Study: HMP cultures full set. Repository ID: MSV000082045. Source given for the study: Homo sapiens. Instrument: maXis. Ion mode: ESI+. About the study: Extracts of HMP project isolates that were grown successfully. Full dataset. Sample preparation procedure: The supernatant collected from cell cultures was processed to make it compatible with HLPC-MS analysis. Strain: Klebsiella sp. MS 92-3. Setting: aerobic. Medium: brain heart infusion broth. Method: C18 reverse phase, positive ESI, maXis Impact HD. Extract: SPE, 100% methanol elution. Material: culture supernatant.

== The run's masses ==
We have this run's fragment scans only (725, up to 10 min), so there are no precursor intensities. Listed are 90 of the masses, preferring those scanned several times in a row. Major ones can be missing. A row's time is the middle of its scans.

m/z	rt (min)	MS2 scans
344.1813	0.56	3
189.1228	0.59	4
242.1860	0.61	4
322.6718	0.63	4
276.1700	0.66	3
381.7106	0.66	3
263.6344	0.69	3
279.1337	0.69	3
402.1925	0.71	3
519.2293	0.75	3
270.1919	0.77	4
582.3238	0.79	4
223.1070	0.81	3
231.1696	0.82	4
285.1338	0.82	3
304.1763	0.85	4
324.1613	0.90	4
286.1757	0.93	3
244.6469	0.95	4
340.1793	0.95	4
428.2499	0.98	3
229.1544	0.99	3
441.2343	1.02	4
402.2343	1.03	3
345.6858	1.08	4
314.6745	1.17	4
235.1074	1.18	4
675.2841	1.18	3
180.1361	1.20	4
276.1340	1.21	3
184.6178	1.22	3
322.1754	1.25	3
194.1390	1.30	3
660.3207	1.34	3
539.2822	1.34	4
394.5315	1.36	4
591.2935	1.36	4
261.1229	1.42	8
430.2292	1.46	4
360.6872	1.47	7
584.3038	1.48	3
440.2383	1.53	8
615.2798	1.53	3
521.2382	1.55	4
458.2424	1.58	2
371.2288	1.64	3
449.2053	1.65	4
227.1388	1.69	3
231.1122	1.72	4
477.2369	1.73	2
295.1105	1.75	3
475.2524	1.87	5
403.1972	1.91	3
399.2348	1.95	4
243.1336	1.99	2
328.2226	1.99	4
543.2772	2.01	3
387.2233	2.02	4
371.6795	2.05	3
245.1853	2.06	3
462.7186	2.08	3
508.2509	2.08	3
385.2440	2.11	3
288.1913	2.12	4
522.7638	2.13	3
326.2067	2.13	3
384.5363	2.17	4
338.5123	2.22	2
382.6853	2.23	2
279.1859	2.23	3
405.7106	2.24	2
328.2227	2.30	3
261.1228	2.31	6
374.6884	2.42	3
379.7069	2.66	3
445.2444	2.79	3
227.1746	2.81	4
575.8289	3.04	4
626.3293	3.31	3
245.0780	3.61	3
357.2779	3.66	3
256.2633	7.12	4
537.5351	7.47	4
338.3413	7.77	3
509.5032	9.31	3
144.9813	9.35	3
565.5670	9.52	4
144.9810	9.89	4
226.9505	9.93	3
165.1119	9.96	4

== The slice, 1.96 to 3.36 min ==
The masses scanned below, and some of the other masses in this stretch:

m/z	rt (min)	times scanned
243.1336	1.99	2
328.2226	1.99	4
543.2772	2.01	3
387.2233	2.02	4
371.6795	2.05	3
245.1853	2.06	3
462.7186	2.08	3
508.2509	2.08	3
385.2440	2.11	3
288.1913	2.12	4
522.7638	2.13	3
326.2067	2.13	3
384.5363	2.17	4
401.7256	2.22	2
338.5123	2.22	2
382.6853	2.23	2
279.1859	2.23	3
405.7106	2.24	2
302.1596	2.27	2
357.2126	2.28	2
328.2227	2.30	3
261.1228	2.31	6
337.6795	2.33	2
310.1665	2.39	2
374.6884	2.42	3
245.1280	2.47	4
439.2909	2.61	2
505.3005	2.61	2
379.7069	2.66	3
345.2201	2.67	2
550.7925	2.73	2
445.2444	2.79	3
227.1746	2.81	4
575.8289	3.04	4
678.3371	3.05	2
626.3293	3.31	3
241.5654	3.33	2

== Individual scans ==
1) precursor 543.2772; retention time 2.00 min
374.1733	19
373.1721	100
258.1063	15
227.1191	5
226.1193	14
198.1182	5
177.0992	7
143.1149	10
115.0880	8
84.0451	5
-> C23H39N6O9+; most likely C23H38N6O9 as [M+H]+. No structure assigned.
Peak formulas, by exact mass:
  373.1721 C20H25N2O5+
  258.1063 C10H16N3O5+
Chance of each structure for C23H38N6O9 [M+H]+:
  CCC(C)C(NC(=O)CN)C(=O)N1CCCC1C(=O)NC(CCC(N)=O)C(=O)NC(CCC(=O)O)C(=O)O (in silico) 0.12
  CC(C)CC(NC(=O)CN)C(=O)N1CCCC1C(=O)NC(CCC(N)=O)C(=O)NC(CCC(=O)O)C(=O)O (in silico) 0.09
  none of these 0.79

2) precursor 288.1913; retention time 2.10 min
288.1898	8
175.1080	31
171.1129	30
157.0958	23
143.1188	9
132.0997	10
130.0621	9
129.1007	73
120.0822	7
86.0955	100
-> C13H26N3O4+; most likely C13H25N3O4 as [M+H]+. No structure assigned.
Peak formulas, by exact mass:
  288.1898 C13H26N3O4+ precursor
  175.1080 C10H13N3+•
  157.0958 C7H13N2O2+
  132.0997 C6H14NO2+
  129.1007 C6H13N2O+
  86.0955 C5H12N+
Chance of each structure for C13H25N3O4 [M+H]+:
  Gly-Val-Leu, CC(C)CC(NC(=O)C(NC(=O)CN)C(C)C)C(=O)O 0.10
  Gly-Leu-Val, CC(C)CC(NC(=O)CN)C(=O)NC(C(=O)O)C(C)C 0.08
  Leu-Gly-Val, CC(C)CC(N)C(=O)NCC(=O)NC(C(=O)O)C(C)C 0.07
  Gly-Ile-Val, CCC(C)C(NC(=O)CN)C(=O)NC(C(=O)O)C(C)C 0.06
  Gly-Val-Ile, CCC(C)C(NC(=O)C(NC(=O)CN)C(C)C)C(=O)O 0.05
  none of these 0.64

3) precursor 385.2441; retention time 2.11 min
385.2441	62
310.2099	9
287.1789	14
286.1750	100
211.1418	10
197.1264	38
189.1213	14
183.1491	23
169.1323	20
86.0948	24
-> C18H33N4O5+; most likely C18H32N4O5 as [M+H]+. No structure assigned. Likely class: Polypeptides.
Peak formulas, by exact mass:
  385.2441 C18H33N4O5+ precursor
  310.2099 C16H28N3O3+ loss of C2H5NO2
  211.1418 C11H19N2O2+
  197.1264 C10H17N2O2+
  189.1213 C8H17N2O3+
  169.1323 C9H17N2O+
  86.0948 C5H12N+
Chance of each structure for C18H32N4O5 [M+H]+:
  CC(C)CC(NC(=O)C1CCCN1C(=O)C(N)C(C)C)C(=O)NCC(=O)O (in silico) 0.15
  CCC(C)C(NC(=O)C1CCCN1C(=O)C(N)C(C)C)C(=O)NCC(=O)O (in silico) 0.04
  none of these 0.81

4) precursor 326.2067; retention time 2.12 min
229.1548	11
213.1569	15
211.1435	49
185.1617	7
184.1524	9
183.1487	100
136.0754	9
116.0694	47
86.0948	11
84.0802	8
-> C16H28N3O4+; most likely C16H27N3O4 as [M+H]+. No structure assigned.
Peak formulas, by exact mass:
  229.1548 C14H19N3+•
  213.1569 C11H21N2O2+
  211.1435 C11H19N2O2+
  183.1487 C10H19N2O+
  136.0754 C8H10NO+
  116.0694 C5H10NO2+
  86.0948 C5H12N+
  84.0802 C5H10N+
Chance of each structure for C16H27N3O4 [M+H]+:
  Pro-Ile-Pro, CCC(C)C(NC(=O)C1CCCN1)C(=O)N1CCCC1C(=O)O 0.47
  Pro-Leu-Pro, CC(C)CC(NC(=O)C1CCCN1)C(=O)N1CCCC1C(=O)O 0.14
  none of these 0.39

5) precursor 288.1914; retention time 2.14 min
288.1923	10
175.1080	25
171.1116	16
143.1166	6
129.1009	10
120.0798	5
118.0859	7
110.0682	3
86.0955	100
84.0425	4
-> C13H26N3O4+; most likely C13H25N3O4 as [M+H]+. No structure assigned. Likely class: Polypeptides.
Peak formulas, by exact mass:
  288.1923 C13H26N3O4+ precursor
  175.1080 C10H13N3+•
  171.1116 C8H15N2O2+
  143.1166 C7H15N2O+
  129.1009 C6H13N2O+
  120.0798 C8H10N+
  118.0859 C5H12NO2+
  86.0955 C5H12N+
  84.0425 C4H6NO+
Chance of each structure for C13H25N3O4 [M+H]+:
  Leu-Gly-Val, CC(C)CC(N)C(=O)NCC(=O)NC(C(=O)O)C(C)C 0.28
  Ile-Gly-Val, CCC(C)C(N)C(=O)NCC(=O)NC(C(=O)O)C(C)C 0.17
  none of these 0.55

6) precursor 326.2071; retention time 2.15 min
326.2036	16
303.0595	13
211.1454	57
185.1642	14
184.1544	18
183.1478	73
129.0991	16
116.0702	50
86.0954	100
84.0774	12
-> C16H28N3O4+; most likely C16H27N3O4 as [M+H]+. No structure assigned.
Peak formulas, by exact mass:
  326.2036 C16H28N3O4+ precursor
  185.1642 C10H21N2O+
  183.1478 C10H19N2O+
  116.0702 C5H10NO2+
  86.0954 C5H12N+
Chance of each structure for C16H27N3O4 [M+H]+:
  Pro-Ile-Pro, CCC(C)C(NC(=O)C1CCCN1)C(=O)N1CCCC1C(=O)O 0.21
  Pro-Leu-Pro, CC(C)CC(NC(=O)C1CCCN1)C(=O)N1CCCC1C(=O)O 0.11
  Ile-Pro-Pro, CCC(C)C(N)C(=O)N1CCCC1C(=O)N1CCCC1C(=O)O 0.07
  none of these 0.61

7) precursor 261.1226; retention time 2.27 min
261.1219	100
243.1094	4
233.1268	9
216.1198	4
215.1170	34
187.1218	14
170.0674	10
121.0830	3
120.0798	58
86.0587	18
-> Level 3: C14H16N2O3 | [M+H]+ | cyclo(-L-Phe-D-6-Hyp) or isomer | O=C1C(Cc2ccccc2)NC(=O)C2(O)CCCN12 The isomer cyclo(Phe-4-Hyp) (O=C1NC(Cc2ccccc2)C(=O)N2CC(O)CC12) fits about as well.
Peak formulas, by exact mass:
  261.1219 C14H17N2O3+ precursor
  243.1094 C14H15N2O2+ loss of H2O
  233.1268 C13H17N2O2+ loss of CO
  215.1170 C13H15N2O+ loss of CH2O2
  187.1218 C12H15N2+ loss of C2H2O3
  120.0798 C8H10N+
  86.0587 C4H8NO+

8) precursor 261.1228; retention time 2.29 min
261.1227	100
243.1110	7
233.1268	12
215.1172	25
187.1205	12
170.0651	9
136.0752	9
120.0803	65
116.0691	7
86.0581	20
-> Ion formula C14H17N2O3+; adduct and structure open. Likely class: Carboxylic acids and derivatives.
Peak formulas, by exact mass:
  261.1227 C14H17N2O3+ precursor
  243.1110 C14H15N2O2+ loss of H2O
  233.1268 C13H17N2O2+ loss of CO
  215.1172 C13H15N2O+ loss of CH2O2
  187.1205 C12H15N2+ loss of C2H2O3
  136.0752 C8H10NO+
  120.0803 C8H10N+
  116.0691 C5H10NO2+
  86.0581 C4H8NO+

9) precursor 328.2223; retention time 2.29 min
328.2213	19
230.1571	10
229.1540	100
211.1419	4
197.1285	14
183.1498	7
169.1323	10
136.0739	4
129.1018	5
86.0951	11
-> C16H30N3O4+; most likely C16H29N3O4 as [M+H]+. No structure assigned. Likely class: Carboxylic acids and derivatives.
Peak formulas, by exact mass:
  328.2213 C16H30N3O4+ precursor
  229.1540 C11H21N2O3+ loss of C5H9NO
  211.1419 C11H19N2O2+
  169.1323 C9H17N2O+
  136.0739 C8H10NO+
  129.1018 C6H13N2O+
  86.0951 C5H12N+
Chance of each structure for C16H29N3O4 [M+H]+:
  Diprotin B, CC(C)CC(NC(=O)C1CCCN1C(=O)C(N)C(C)C)C(=O)O 0.44
  CCC(C)C(NC(=O)C1CCCN1C(=O)C(N)C(C)C)C(=O)O 0.30
  none of these 0.26

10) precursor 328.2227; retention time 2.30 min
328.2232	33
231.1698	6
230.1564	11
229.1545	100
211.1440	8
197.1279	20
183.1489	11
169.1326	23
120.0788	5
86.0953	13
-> C16H30N3O4+; most likely C16H29N3O4 as [M+H]+. No structure assigned. Likely class: Carboxylic acids and derivatives.
Peak formulas, by exact mass:
  328.2232 C16H30N3O4+ precursor
  231.1698 C11H23N2O3+ loss of C5H7NO
  197.1279 C10H17N2O2+
  183.1489 C10H19N2O+
  169.1326 C9H17N2O+
  120.0788 C8H10N+
  86.0953 C5H12N+
Chance of each structure for C16H29N3O4 [M+H]+:
  Diprotin B, CC(C)CC(NC(=O)C1CCCN1C(=O)C(N)C(C)C)C(=O)O 0.44
  CCC(C)C(NC(=O)C1CCCN1C(=O)C(N)C(C)C)C(=O)O 0.30
  none of these 0.26

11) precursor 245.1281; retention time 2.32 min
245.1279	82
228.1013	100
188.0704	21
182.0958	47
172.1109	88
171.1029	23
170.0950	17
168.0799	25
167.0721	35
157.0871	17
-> Ion formula C14H17N2O2+; adduct and structure open. Likely class: Harmala alkaloids.
Peak formulas, by exact mass:
  245.1279 C14H17N2O2+ precursor
  228.1013 C14H14NO2+ loss of NH3
  188.0704 C11H10NO2+ loss of C3H7N
  182.0958 C13H12N+ loss of CH5NO2
  172.1109 C12H14N+ loss of C2H3NO2
  171.1029 C12H13N+•
  170.0950 C12H12N+ loss of C2H5NO2
  168.0799 C12H10N+ loss of C2H7NO2
  167.0721 C12H9N+•
  157.0871 C11H11N+•

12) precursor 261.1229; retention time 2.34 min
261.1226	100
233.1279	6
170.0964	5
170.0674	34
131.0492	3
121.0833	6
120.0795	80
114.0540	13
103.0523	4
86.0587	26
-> Tentative: cyclo(Phe-4-Hyp) (C14H16N2O3, [M+H]+), O=C1NC(Cc2ccccc2)C(=O)N2CC(O)CC12, or a close isomer. Belongs to Organic acids and derivatives / Carboxylic acids and derivatives.
Peak formulas, by exact mass:
  261.1226 C14H17N2O3+ precursor
  233.1279 C13H17N2O2+ loss of CO
  170.0674 C7H10N2O3+•
  131.0492 C9H7O+
  120.0795 C8H10N+
  114.0540 C5H8NO2+
  103.0523 C8H7+

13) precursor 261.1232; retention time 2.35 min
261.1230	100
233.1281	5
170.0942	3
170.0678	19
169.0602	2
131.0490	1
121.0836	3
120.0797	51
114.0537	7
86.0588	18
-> Tentative: cyclo(Phe-4-Hyp) (C14H16N2O3, [M+H]+), O=C1NC(Cc2ccccc2)C(=O)N2CC(O)CC12, or a close isomer. Class: Organic acids and derivatives / Carboxylic acids and derivatives.
Peak formulas, by exact mass:
  261.1230 C14H17N2O3+ precursor
  233.1281 C13H17N2O2+ loss of CO
  170.0678 C7H10N2O3+•
  131.0490 C9H7O+
  120.0797 C8H10N+
  114.0537 C5H8NO2+

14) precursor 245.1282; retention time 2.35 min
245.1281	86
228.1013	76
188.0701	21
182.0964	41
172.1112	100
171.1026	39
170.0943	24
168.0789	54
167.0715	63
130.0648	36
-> Ion formula C14H17N2O2+; adduct and structure open.
Peak formulas, by exact mass:
  245.1281 C14H17N2O2+ precursor
  228.1013 C14H14NO2+ loss of NH3
  188.0701 C11H10NO2+ loss of C3H7N
  172.1112 C12H14N+ loss of C2H3NO2
  171.1026 C12H13N+•
  170.0943 C12H12N+ loss of C2H5NO2
  168.0789 C12H10N+ loss of C2H7NO2
  167.0715 C12H9N+•
  130.0648 C9H8N+

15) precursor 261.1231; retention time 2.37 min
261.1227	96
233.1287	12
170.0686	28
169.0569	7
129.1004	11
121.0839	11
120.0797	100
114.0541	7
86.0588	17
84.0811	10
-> Level 3: C14H16N2O3 | [M+H]+ | cyclo(Phe-4-Hyp) or isomer | O=C1NC(Cc2ccccc2)C(=O)N2CC(O)CC12. (Organic acids and derivatives > Carboxylic acids and derivatives).
Peak formulas, by exact mass:
  261.1227 C14H17N2O3+ precursor
  120.0797 C8H10N+
  114.0541 C5H8NO2+

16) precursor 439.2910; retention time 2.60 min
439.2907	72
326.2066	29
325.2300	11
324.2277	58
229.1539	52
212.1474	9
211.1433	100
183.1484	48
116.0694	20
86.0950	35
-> C22H39N4O5+; most likely C22H38N4O5 as [M+H]+. No structure assigned. Likely class: Polypeptides.
Peak formulas, by exact mass:
  439.2907 C22H39N4O5+ precursor
  229.1539 C11H21N2O3+
  211.1433 C11H19N2O2+
  183.1484 C10H19N2O+
  116.0694 C5H10NO2+
  86.0950 C5H12N+
Chance of each structure for C22H38N4O5 [M+H]+:
  CC(C)CC(N)C(=O)N1CCCC1C(=O)NC(CC(C)C)C(=O)N1CCCC1C(=O)O (in silico) 0.07
  CCC(C)C(N)C(=O)N1CCCC1C(=O)NC(CC(C)C)C(=O)N1CCCC1C(=O)O (in silico) 0.04
  CCC(C)C(NC(=O)C1CCCN1C(=O)C(N)CC(C)C)C(=O)N1CCCC1C(=O)O (in silico) 0.03
  none of these 0.86

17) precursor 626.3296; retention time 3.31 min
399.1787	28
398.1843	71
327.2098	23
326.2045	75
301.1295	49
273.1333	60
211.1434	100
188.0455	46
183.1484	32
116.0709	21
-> C31H44N7O7+; most likely C31H43N7O7 as [M+H]+. No structure assigned.
Peak formulas, by exact mass:
  399.1787 C23H27O6+
  273.1333 C14H17N4O2+
  211.1434 C11H19N2O2+
  188.0455 C11H8O3+•
  183.1484 C10H19N2O+

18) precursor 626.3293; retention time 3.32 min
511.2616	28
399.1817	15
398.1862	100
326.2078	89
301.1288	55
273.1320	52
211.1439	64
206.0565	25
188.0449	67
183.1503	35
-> C31H44N7O7+; most likely C31H43N7O7 as [M+H]+. No structure assigned.
Peak formulas, by exact mass:
  399.1817 C17H27N4O7+
  398.1862 C18H28N3O7+
  211.1439 C11H19N2O2+

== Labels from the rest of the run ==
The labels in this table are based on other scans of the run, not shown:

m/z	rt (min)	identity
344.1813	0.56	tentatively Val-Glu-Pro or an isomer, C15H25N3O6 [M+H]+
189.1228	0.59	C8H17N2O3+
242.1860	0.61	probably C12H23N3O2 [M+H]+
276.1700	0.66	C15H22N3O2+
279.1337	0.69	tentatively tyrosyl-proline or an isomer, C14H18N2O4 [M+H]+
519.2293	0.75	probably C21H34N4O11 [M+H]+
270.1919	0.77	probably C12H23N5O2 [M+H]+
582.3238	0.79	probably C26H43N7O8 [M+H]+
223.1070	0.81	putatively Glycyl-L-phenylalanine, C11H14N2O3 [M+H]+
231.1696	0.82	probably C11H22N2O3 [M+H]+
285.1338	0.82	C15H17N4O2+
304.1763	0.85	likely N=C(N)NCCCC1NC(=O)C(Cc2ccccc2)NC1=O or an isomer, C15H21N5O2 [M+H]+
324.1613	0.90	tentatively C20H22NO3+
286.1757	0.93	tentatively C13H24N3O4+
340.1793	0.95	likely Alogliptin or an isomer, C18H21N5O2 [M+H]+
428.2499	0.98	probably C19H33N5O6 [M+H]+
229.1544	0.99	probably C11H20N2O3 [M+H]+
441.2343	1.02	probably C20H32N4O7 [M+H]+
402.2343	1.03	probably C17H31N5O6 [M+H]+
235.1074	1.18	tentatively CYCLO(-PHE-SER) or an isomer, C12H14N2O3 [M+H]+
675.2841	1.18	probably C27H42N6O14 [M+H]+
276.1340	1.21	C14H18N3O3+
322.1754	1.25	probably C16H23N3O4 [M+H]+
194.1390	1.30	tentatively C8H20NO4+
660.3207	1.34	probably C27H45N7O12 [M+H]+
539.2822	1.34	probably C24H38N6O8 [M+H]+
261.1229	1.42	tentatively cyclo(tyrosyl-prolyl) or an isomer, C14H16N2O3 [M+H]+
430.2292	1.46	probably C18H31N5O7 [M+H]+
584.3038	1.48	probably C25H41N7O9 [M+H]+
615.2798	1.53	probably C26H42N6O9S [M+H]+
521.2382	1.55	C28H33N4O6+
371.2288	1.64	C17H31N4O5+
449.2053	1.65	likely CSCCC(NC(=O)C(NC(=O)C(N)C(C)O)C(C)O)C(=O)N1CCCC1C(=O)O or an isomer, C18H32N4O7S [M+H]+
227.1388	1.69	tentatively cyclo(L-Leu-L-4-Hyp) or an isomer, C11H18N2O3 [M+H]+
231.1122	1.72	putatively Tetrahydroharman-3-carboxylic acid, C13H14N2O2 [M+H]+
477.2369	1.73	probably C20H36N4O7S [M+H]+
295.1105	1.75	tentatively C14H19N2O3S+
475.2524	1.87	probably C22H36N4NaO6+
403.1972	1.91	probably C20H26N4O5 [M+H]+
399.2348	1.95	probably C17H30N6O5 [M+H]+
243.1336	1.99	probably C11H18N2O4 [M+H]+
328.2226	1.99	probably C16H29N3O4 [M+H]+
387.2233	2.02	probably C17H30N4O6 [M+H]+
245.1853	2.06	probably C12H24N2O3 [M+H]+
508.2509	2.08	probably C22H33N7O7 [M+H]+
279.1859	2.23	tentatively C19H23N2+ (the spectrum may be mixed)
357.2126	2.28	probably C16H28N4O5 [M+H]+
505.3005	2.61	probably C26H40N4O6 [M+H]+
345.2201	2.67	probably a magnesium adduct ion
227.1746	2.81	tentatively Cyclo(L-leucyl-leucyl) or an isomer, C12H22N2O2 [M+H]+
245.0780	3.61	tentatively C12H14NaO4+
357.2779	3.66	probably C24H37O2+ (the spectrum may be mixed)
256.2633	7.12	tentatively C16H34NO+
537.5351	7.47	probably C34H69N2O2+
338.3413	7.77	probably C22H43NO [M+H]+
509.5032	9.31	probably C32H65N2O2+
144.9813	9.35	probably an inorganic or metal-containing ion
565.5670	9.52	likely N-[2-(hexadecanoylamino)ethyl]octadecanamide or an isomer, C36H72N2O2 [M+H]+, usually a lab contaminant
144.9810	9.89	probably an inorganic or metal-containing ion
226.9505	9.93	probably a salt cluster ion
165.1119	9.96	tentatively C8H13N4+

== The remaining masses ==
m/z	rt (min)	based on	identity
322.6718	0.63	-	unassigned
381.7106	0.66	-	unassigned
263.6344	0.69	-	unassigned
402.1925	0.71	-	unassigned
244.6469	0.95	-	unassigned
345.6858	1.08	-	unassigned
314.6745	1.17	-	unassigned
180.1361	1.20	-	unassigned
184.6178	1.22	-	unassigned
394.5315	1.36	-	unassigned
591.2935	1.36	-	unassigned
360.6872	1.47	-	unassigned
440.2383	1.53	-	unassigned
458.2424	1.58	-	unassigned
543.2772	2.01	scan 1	probably C23H38N6O9 [M+H]+
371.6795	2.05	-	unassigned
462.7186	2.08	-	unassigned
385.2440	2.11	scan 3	probably C18H32N4O5 [M+H]+
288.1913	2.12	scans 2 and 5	probably C13H25N3O4 [M+H]+
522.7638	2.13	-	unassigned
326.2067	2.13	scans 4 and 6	probably C16H27N3O4 [M+H]+
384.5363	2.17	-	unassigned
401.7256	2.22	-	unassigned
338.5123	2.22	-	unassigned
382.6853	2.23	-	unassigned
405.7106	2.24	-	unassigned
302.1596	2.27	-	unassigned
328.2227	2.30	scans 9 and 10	probably C16H29N3O4 [M+H]+
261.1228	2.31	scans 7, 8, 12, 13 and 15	tentatively cyclo(-L-Phe-D-6-Hyp) or an isomer, C14H16N2O3 [M+H]+
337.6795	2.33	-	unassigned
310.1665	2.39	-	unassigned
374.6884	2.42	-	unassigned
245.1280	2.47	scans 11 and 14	C14H17N2O2+
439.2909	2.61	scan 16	probably C22H38N4O5 [M+H]+
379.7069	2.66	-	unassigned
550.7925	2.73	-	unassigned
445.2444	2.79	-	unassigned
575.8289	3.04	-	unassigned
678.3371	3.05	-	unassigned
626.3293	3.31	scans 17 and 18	probably C31H43N7O7 [M+H]+
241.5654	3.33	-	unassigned